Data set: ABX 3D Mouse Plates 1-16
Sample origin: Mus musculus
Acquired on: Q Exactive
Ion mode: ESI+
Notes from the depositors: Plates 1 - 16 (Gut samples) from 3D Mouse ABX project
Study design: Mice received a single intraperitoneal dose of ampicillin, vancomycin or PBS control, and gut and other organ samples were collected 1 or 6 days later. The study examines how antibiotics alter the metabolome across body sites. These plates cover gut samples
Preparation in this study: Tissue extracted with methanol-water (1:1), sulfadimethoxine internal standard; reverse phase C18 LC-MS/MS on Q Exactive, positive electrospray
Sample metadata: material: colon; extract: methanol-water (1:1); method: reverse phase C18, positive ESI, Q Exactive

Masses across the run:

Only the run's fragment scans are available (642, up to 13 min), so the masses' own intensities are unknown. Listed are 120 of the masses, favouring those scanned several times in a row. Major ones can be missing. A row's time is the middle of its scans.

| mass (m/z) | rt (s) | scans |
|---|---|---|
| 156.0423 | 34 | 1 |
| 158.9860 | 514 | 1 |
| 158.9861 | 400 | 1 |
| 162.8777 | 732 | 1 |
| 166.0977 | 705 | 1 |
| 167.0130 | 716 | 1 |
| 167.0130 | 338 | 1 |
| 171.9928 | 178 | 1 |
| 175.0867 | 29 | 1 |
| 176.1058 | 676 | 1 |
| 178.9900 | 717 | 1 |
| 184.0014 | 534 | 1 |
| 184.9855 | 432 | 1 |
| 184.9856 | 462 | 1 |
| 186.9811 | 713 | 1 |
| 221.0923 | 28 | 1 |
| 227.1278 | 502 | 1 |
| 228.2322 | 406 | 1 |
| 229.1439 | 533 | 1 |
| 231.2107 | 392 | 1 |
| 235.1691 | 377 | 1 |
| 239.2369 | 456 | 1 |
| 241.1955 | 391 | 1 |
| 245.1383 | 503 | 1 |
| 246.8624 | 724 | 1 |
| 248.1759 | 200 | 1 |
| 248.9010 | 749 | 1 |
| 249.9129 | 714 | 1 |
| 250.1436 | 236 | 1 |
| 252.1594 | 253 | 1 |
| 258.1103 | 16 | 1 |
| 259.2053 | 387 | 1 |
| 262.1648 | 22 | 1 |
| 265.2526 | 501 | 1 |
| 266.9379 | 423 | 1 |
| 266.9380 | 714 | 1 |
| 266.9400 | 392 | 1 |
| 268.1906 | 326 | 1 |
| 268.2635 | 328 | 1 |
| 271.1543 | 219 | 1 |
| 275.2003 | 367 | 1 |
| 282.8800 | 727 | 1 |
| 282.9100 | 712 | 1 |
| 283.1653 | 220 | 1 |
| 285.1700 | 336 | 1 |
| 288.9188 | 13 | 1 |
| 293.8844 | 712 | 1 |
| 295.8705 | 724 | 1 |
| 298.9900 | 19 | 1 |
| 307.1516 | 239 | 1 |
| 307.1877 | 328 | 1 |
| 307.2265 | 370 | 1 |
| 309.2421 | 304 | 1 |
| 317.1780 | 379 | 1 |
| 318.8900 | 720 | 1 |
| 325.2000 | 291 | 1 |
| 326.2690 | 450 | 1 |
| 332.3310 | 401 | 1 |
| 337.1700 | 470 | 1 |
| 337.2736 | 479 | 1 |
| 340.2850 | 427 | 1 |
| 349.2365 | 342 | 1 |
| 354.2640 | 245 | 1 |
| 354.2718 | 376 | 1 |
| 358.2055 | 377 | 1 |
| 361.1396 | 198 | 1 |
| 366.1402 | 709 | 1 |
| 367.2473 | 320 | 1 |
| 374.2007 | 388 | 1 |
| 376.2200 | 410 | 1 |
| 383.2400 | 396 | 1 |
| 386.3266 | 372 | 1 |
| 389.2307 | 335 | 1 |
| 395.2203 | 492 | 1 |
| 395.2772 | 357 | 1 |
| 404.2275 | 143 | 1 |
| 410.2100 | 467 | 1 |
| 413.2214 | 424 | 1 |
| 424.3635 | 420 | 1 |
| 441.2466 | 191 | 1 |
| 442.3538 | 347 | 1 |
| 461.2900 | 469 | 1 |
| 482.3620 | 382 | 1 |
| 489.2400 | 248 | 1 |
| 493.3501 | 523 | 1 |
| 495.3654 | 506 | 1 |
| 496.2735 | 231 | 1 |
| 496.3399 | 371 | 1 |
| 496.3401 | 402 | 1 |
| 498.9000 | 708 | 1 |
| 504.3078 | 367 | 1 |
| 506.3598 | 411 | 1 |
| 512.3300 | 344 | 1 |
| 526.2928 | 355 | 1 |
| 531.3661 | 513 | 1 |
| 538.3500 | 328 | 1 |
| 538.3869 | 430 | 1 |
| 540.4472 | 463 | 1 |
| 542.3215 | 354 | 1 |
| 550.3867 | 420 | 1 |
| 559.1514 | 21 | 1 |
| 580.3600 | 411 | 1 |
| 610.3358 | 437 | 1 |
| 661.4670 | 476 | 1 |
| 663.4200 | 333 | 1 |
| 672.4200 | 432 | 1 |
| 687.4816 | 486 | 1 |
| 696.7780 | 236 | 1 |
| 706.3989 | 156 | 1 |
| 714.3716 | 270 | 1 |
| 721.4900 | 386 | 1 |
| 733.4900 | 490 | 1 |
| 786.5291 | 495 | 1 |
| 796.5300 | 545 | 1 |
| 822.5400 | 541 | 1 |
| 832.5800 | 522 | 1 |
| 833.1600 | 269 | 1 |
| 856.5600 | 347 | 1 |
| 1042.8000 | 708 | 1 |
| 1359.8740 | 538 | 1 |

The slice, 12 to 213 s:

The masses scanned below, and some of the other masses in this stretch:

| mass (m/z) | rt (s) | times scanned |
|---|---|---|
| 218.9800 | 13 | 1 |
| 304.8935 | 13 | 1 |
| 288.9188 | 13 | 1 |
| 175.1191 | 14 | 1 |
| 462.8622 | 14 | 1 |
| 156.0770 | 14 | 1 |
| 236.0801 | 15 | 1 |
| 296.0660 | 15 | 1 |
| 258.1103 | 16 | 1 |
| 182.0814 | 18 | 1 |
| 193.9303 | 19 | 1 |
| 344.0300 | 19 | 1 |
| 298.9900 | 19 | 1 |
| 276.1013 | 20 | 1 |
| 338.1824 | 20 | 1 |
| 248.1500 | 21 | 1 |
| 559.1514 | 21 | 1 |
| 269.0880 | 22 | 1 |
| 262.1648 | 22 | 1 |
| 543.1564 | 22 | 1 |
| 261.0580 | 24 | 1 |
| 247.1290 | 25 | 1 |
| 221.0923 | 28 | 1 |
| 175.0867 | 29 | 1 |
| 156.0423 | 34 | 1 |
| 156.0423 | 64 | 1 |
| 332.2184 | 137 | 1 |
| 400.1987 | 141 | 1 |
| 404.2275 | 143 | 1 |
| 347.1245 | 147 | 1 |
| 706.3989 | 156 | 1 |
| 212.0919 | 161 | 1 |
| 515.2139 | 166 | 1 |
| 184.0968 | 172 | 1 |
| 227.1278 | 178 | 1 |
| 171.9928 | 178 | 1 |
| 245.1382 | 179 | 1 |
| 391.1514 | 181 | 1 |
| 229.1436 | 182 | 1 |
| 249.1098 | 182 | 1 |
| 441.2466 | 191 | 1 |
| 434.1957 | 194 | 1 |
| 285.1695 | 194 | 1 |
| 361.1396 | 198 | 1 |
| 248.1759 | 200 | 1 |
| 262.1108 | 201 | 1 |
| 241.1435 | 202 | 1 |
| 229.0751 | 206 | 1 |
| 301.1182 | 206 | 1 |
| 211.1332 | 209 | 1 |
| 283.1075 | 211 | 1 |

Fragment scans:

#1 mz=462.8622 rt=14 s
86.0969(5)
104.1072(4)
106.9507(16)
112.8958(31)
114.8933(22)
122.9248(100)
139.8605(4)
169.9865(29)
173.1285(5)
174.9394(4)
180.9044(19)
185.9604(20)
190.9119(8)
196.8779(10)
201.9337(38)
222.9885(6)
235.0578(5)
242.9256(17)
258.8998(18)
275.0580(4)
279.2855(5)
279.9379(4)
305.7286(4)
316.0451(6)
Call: Likely inorganic or metal-containing ion.

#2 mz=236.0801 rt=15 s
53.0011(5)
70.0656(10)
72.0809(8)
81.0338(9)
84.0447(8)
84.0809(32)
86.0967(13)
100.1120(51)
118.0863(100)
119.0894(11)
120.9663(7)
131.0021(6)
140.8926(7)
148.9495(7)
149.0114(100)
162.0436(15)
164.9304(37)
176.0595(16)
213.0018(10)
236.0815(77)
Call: Losses from the precursor: C2H4O2 to 176.0595. By mass alone: 118.0863 C5H12NO2+, 100.1120 C6H14N+, 86.0967 C5H12N+, 84.0809 C5H10N+, 84.0447 C4H6NO+, 81.0338 C5H5O+, 72.0809 C4H10N+, 70.0656 C4H8N+.

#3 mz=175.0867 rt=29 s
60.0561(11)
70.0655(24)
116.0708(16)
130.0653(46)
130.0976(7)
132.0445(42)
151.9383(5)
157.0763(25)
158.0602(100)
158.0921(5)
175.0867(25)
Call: Ion formula C10H11N2O+; adduct and structure open. May be an in-source fragment.
Peaks:
  175.0867 = precursor
  158.0602 = C10H8NO+
  157.0763 = C10H9N2+
  132.0445 = C8H6NO+
  130.0653 = C9H8N+
  70.0655 = C4H8N+

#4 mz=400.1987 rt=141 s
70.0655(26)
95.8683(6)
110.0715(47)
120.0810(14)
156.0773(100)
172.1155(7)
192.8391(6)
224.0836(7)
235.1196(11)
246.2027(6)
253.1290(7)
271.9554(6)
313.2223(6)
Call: Ion C20H26N5O4+, likely [M+H]+ of C20H25N5O4; structure open.
Peaks:
  253.1290 = C11H17N4O3+
  235.1196 = C11H15N4O2+
  156.0773 = C6H10N3O2+
  120.0810 = C8H10N+
  110.0715 = C5H8N3+
  70.0655 = C4H8N+
Candidates for C20H25N5O4 [M+H]+, with the chance of each:
  NC(Cc1ccccc1)C(=O)N1CCCC1C(=O)NC(Cc1cnc[nH]1)C(=O)O 0.60
  O=C(O)C(Cc1cnc[nH]1)NC(=O)C(Cc1ccccc1)NC(=O)C1CCCN1 0.12
  none of these 0.28

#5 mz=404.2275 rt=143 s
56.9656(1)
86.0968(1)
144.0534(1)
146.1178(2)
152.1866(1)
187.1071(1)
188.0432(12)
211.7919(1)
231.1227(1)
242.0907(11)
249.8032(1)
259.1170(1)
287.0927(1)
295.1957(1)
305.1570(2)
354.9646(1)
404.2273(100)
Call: Tentative composition C18H31N5NaO4+.
Peaks:
  404.2273 = precursor
  259.1170 = C11H16N4NaO2+
  242.0907 = C11H13N3NaO2+
  231.1227 = C10H16N4NaO+
  188.0432 = C7H7N3NaO2+
  187.1071 = C8H15N2O3+
  146.1178 = C7H16NO2+
  144.0534 = C6H7N3Na+
  86.0968 = C5H12N+
Candidates for C18H31N5O4 [M+Na]+, with the chance of each:
  CC(C)CC(N)C(=O)NC(Cc1cnc[nH]1)C(=O)NC(CC(C)C)C(=O)O 0.11
  CCC(C)C(NC(=O)C(Cc1cnc[nH]1)NC(=O)C(N)CC(C)C)C(=O)O 0.08
  CCC(C)C(N)C(=O)NC(Cc1cnc[nH]1)C(=O)NC(C(=O)O)C(C)CC 0.06
  CCC(C)C(N)C(=O)NC(Cc1cnc[nH]1)C(=O)NC(CC(C)C)C(=O)O 0.03
  COC(=O)C(CC(C)C)NC(=O)C(Cc1cnc[nH]1)NC(=O)C(N)C(C)C (in silico) 0.03
  none of these 0.69

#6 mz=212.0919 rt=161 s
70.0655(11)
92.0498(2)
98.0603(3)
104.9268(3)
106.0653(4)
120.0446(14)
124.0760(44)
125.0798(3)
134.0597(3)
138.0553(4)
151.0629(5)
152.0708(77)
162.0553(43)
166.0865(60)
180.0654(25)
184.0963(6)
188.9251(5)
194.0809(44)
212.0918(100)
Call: Ion C10H14NO4+, likely [M+H]+ of C10H13NO4; structure open.
Peaks:
  212.0918 = precursor
  194.0809 = C10H12NO3+
  184.0963 = C9H14NO3+
  180.0654 = C9H10NO3+
  166.0865 = C9H12NO2+
  162.0553 = C9H8NO2+
  152.0708 = C8H10NO2+
  138.0553 = C7H8NO2+
  124.0760 = C7H10NO+
  120.0446 = C7H6NO+
  106.0653 = C7H8N+
  70.0655 = C4H8N+

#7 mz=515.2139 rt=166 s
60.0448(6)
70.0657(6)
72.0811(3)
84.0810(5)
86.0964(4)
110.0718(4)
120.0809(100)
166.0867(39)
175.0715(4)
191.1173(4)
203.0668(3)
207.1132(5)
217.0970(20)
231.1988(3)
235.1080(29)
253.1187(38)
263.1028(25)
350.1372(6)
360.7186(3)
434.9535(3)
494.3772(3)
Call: Ion C25H31N4O8+, likely [M+H]+ of C25H30N4O8; structure open.
Peaks:
  263.1028 = C13H15N2O4+
  253.1187 = C12H17N2O4+
  235.1080 = C12H15N2O3+
  217.0970 = C12H13N2O2+
  207.1132 = C11H15N2O2+
  175.0715 = C6H11N2O4+
  166.0867 = C9H12NO2+
  120.0809 = C8H10N+
  84.0810 = C5H10N+
  70.0657 = C4H8N+
  60.0448 = C2H6NO+
Candidates for C25H30N4O8 [M+H]+, with the chance of each:
  NC(Cc1ccccc1)C(=O)NC(CC(=O)O)C(=O)NC(CO)C(=O)NC(Cc1ccccc1)C(=O)O (in silico) 0.20
  none of these 0.80

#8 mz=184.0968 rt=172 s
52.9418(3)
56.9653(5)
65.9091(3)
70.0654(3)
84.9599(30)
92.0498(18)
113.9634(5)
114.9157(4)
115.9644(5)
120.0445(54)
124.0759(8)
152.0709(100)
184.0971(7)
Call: Ion C9H14NO3+, likely [M+H]+ of C9H13NO3; structure open.
Peaks:
  184.0971 = precursor
  152.0709 = C8H10NO2+
  124.0759 = C7H10NO+
  120.0445 = C7H6NO+
  92.0498 = C6H6N+

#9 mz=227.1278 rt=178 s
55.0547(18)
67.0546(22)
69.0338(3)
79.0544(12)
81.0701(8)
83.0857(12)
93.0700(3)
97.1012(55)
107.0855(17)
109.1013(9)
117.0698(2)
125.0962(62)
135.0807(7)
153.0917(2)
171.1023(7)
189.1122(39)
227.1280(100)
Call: Ion formula C12H19O4+; adduct and structure open.
Peaks:
  227.1280 = precursor
  189.1122 = C9H17O4+
  171.1023 = C9H15O3+
  135.0807 = C9H11O+
  125.0962 = C8H13O+
  109.1013 = C8H13+
  107.0855 = C8H11+
  97.1012 = C7H13+
  93.0700 = C7H9+
  83.0857 = C6H11+
  81.0701 = C6H9+
  79.0544 = C6H7+
  69.0338 = C4H5O+
  67.0546 = C5H7+
  55.0547 = C4H7+

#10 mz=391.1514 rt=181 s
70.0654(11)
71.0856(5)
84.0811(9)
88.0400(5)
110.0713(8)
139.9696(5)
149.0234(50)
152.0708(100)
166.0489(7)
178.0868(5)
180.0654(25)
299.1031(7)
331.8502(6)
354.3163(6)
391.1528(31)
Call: Tentative formulas, best first: C20H19N6O3+, score 0.32. By mass alone: 152.0708 C8H10NO2+, 110.0713 C5H8N3+, 88.0400 C3H6NO2+, 84.0811 C5H10N+, 71.0856 C5H11+, 70.0654 C4H8N+.

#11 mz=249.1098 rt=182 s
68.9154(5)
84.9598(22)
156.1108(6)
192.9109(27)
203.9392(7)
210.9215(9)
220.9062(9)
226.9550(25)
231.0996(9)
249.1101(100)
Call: Ion formula C12H18NaO4+; adduct and structure open. This ion alone may not settle the call.

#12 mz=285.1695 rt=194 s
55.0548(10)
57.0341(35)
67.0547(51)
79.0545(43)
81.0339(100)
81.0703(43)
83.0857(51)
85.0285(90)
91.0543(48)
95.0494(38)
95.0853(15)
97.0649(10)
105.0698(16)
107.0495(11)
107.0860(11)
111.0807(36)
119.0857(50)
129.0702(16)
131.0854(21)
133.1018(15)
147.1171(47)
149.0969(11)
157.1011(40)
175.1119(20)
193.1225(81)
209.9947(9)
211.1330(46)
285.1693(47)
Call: Ion C15H25O5+, likely [M+H]+ of C15H24O5; structure open. Class: Fatty Acyls.
Peaks:
  285.1693 = precursor
  211.1330 = C12H19O3+
  193.1225 = C12H17O2+
  175.1119 = C12H15O+
  157.1011 = C12H13+
  149.0969 = C10H13O+
  147.1171 = C11H15+
  133.1018 = C10H13+
  131.0854 = C10H11+
  129.0702 = C10H9+
  119.0857 = C9H11+
  111.0807 = C7H11O+
  107.0860 = C8H11+
  107.0495 = C7H7O+
  105.0698 = C8H9+
  97.0649 = C6H9O+
  95.0853 = C7H11+
  95.0494 = C6H7O+
  91.0543 = C7H7+
  85.0285 = C4H5O2+
  83.0857 = C6H11+
  81.0703 = C6H9+
  81.0339 = C5H5O+
  79.0545 = C6H7+
  67.0547 = C5H7+
  57.0341 = C3H5O+
  55.0548 = C4H7+
Candidates for C15H24O5 [M+H]+, with the chance of each:
  O=C(CCCCCCCc1ccco1)OCC(O)CO (in silico) 0.11
  CCC=CCC1C(=O)CCC1CC(=O)OCC(O)CO 0.10
  none of these 0.79

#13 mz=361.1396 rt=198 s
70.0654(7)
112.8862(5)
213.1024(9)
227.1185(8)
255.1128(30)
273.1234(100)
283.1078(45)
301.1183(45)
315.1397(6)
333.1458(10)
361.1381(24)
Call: Ion C18H21N2O6+, likely [M+H]+ of C18H20N2O6; structure open.
Peaks:
  361.1381 = precursor
  333.1458 = C17H21N2O5+
  301.1183 = C16H17N2O4+
  283.1078 = C16H15N2O3+
  273.1234 = C15H17N2O3+
  255.1128 = C15H15N2O2+
  227.1185 = C14H15N2O+
  213.1024 = C13H13N2O+
  70.0654 = C4H8N+
Candidates for C18H20N2O6 [M+H]+, with the chance of each:
  CC1=C(CCC(=O)O)C(=Cc2[nH]c(C=O)c(C)c2CCC(=O)O)NC1=O (in silico) 0.09
  Cc1c(-c2[nH]c(C=O)c(CCC(=O)O)c2C)[nH]c(C=O)c1CCC(=O)O (in silico) 0.03
  Cc1c(C=O)[nH]c(-c2[nH]c(C=O)c(C)c2CCC(=O)O)c1CCC(=O)O (in silico) 0.03
  none of these 0.85

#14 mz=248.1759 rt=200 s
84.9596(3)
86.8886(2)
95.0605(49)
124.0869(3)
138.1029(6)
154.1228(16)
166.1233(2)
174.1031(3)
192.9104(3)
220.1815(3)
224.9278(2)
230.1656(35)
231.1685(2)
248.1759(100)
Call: Ion C14H22N3O+, likely [M+H]+ of C14H21N3O; structure open.
Peaks:
  248.1759 = precursor
  230.1656 = C14H20N3+
  220.1815 = C13H22N3+
  174.1031 = C10H12N3+
  166.1233 = C10H16NO+
  154.1228 = C9H16NO+
  138.1029 = C7H12N3+
  124.0869 = C6H10N3+
  95.0605 = C5H7N2+

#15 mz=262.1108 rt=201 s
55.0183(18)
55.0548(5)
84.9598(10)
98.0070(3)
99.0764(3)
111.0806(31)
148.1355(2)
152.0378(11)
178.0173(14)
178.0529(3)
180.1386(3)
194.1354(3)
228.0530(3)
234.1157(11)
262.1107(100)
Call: Tentative formulas, best first: C11H20NO4S+, score 0.58. Under C11H20NO4S+: peaks explained: 234.1157 C10H20NO3S+, 180.1386 C11H18NO+, 178.0529 C6H12NO3S+, 178.0173 C5H8NO4S+, 152.0378 C4H10NO3S+, 111.0806 C7H11O+, 98.0070 C4H4NS+, 55.0548 C4H7+, 55.0183 C3H3O+. Losses from the precursor: CO to 234.1157.

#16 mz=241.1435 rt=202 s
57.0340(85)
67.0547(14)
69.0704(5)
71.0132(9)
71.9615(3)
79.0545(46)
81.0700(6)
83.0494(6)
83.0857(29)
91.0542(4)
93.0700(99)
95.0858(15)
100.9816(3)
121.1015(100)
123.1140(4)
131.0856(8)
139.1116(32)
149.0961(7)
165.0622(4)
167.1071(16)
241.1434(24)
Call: Ion formula C13H21O4+; adduct and structure open.
Peaks:
  241.1434 = precursor
  167.1071 = C10H15O2+
  149.0961 = C10H13O+
  139.1116 = C9H15O+
  131.0856 = C10H11+
  121.1015 = C9H13+
  95.0858 = C7H11+
  93.0700 = C7H9+
  91.0542 = C7H7+
  83.0857 = C6H11+
  83.0494 = C5H7O+
  81.0700 = C6H9+
  79.0545 = C6H7+
  71.0132 = C3H3O2+
  69.0704 = C5H9+
  67.0547 = C5H7+
  57.0340 = C3H5O+

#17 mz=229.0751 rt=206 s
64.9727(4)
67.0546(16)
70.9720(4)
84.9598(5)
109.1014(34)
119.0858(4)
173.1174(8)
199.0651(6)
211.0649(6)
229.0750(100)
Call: Tentative formulas, best first: C8H13N4O2S+, score 0.20. Losses from the precursor: H2O to 211.0649, CH2O to 199.0651. By mass alone: 119.0858 C9H11+, 109.1014 C8H13+, 67.0546 C5H7+.

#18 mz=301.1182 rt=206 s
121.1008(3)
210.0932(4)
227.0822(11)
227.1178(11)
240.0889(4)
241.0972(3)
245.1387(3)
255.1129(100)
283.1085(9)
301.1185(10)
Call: Ion C16H17N2O4+, likely [M+H]+ of C16H16N2O4; structure open.
Peaks:
  301.1185 = precursor
  283.1085 = C16H15N2O3+
  255.1129 = C15H15N2O2+
  227.1178 = C14H15N2O+
  227.0822 = C13H11N2O2+
Candidates for C16H16N2O4 [M+H]+, with the chance of each:
  C=CC1=C(C)C(=CC2=C(C)C(=CCC(=O)O)C(=O)N2)NC1=O (in silico) 0.05
  C=CC1=C(C)C(=O)NC1=CC1=C(C)C(=CCC(=O)O)C(=O)N1 (in silico) 0.05
  none of these 0.90

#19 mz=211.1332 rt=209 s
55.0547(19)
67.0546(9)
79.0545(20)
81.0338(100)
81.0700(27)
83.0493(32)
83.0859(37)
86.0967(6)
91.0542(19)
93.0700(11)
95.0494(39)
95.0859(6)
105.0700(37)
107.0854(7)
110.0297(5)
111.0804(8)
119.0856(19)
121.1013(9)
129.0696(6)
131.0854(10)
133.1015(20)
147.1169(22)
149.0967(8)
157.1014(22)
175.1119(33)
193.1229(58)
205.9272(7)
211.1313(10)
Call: Ion formula C12H19O3+; adduct and structure open.
Peaks:
  211.1313 = precursor
  193.1229 = C12H17O2+
  175.1119 = C12H15O+
  157.1014 = C12H13+
  149.0967 = C10H13O+
  147.1169 = C11H15+
  133.1015 = C10H13+
  131.0854 = C10H11+
  129.0696 = C10H9+
  121.1013 = C9H13+
  119.0856 = C9H11+
  111.0804 = C7H11O+
  107.0854 = C8H11+
  105.0700 = C8H9+
  95.0859 = C7H11+
  95.0494 = C6H7O+
  93.0700 = C7H9+
  91.0542 = C7H7+
  83.0859 = C6H11+
  83.0493 = C5H7O+
  81.0700 = C6H9+
  81.0338 = C5H5O+
  79.0545 = C6H7+
  67.0546 = C5H7+
  55.0547 = C4H7+
Candidates for C12H18O3 [M+H]+, with the chance of each:
  2-furan-octanoic acid, O=C(O)CCCCCCCc1ccco1 0.29
  none of these 0.71

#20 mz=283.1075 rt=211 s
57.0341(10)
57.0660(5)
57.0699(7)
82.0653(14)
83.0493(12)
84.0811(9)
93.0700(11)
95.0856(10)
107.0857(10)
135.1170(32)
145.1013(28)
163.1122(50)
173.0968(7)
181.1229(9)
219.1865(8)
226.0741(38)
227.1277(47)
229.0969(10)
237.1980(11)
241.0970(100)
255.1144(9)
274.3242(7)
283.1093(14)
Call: Tentative composition C16H15N2O3+.
Peaks:
  283.1093 = precursor
  241.0970 = C14H13N2O2+
  229.0969 = C13H13N2O2+
  226.0741 = C13H10N2O2+•
  173.0968 = C12H13O+
  107.0857 = C8H11+
  93.0700 = C7H9+
  83.0493 = C5H7O+
  82.0653 = C5H8N+
  57.0699 = C4H9+
  57.0341 = C3H5O+

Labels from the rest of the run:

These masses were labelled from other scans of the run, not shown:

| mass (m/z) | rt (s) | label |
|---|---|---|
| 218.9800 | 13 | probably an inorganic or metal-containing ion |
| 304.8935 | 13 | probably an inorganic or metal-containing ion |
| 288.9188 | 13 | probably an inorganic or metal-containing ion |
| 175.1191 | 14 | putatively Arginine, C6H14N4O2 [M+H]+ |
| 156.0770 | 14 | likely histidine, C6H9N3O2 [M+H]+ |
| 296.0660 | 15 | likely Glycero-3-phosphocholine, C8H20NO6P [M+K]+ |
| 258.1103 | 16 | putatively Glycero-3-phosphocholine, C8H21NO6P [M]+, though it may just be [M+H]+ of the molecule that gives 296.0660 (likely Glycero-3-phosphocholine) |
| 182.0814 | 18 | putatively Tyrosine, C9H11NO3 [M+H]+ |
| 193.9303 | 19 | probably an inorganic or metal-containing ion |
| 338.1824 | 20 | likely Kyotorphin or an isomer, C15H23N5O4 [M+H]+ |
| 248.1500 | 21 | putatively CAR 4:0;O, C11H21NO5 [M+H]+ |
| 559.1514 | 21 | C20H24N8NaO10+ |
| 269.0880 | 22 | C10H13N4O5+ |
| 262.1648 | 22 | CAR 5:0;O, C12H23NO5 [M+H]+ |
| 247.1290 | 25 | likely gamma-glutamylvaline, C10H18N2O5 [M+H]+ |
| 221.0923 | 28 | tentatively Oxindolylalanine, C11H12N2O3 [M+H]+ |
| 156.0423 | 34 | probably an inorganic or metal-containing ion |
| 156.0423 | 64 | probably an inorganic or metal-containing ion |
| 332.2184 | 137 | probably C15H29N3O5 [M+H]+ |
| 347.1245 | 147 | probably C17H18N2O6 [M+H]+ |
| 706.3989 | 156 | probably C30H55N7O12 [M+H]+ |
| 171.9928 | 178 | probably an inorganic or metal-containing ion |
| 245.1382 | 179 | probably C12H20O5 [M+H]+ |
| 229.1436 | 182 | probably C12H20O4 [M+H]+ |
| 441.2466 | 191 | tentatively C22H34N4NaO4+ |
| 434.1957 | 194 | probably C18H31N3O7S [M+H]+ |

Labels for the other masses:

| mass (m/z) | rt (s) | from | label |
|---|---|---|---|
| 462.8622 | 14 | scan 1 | probably an inorganic or metal-containing ion |
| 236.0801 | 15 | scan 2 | not assigned |
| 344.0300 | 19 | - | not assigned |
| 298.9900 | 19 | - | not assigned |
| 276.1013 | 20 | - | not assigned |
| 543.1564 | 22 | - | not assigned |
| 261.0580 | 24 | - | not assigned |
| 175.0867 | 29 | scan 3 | C10H11N2O+ |
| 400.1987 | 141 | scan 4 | probably C20H25N5O4 [M+H]+ |
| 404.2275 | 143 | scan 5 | tentatively C18H31N5NaO4+ |
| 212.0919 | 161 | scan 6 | probably C10H13NO4 [M+H]+ |
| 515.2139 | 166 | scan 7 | probably C25H30N4O8 [M+H]+ |
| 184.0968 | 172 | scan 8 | probably C9H13NO3 [M+H]+ |
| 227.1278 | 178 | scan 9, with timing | probably [M+H-H2O]+ of the molecule that gives 245.1382 (C12H20O5) |
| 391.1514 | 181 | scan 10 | not assigned |
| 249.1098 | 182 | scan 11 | probably C12H18NaO4+ |
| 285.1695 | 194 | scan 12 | probably C15H24O5 [M+H]+ |
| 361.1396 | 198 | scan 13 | probably C18H20N2O6 [M+H]+ |
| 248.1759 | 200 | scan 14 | probably C14H21N3O [M+H]+ |
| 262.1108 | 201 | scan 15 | not assigned |
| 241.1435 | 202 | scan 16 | C13H21O4+ |
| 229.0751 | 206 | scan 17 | not assigned |
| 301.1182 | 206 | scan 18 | probably C16H16N2O4 [M+H]+ |
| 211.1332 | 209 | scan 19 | C12H19O3+ |
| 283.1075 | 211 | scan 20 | tentatively C16H15N2O3+ |

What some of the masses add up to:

- At 179 s, 2 masses probably come from one molecule, C12H20O5: 245.1382 [M+H]+ and 227.1278 [M+H-H2O]+.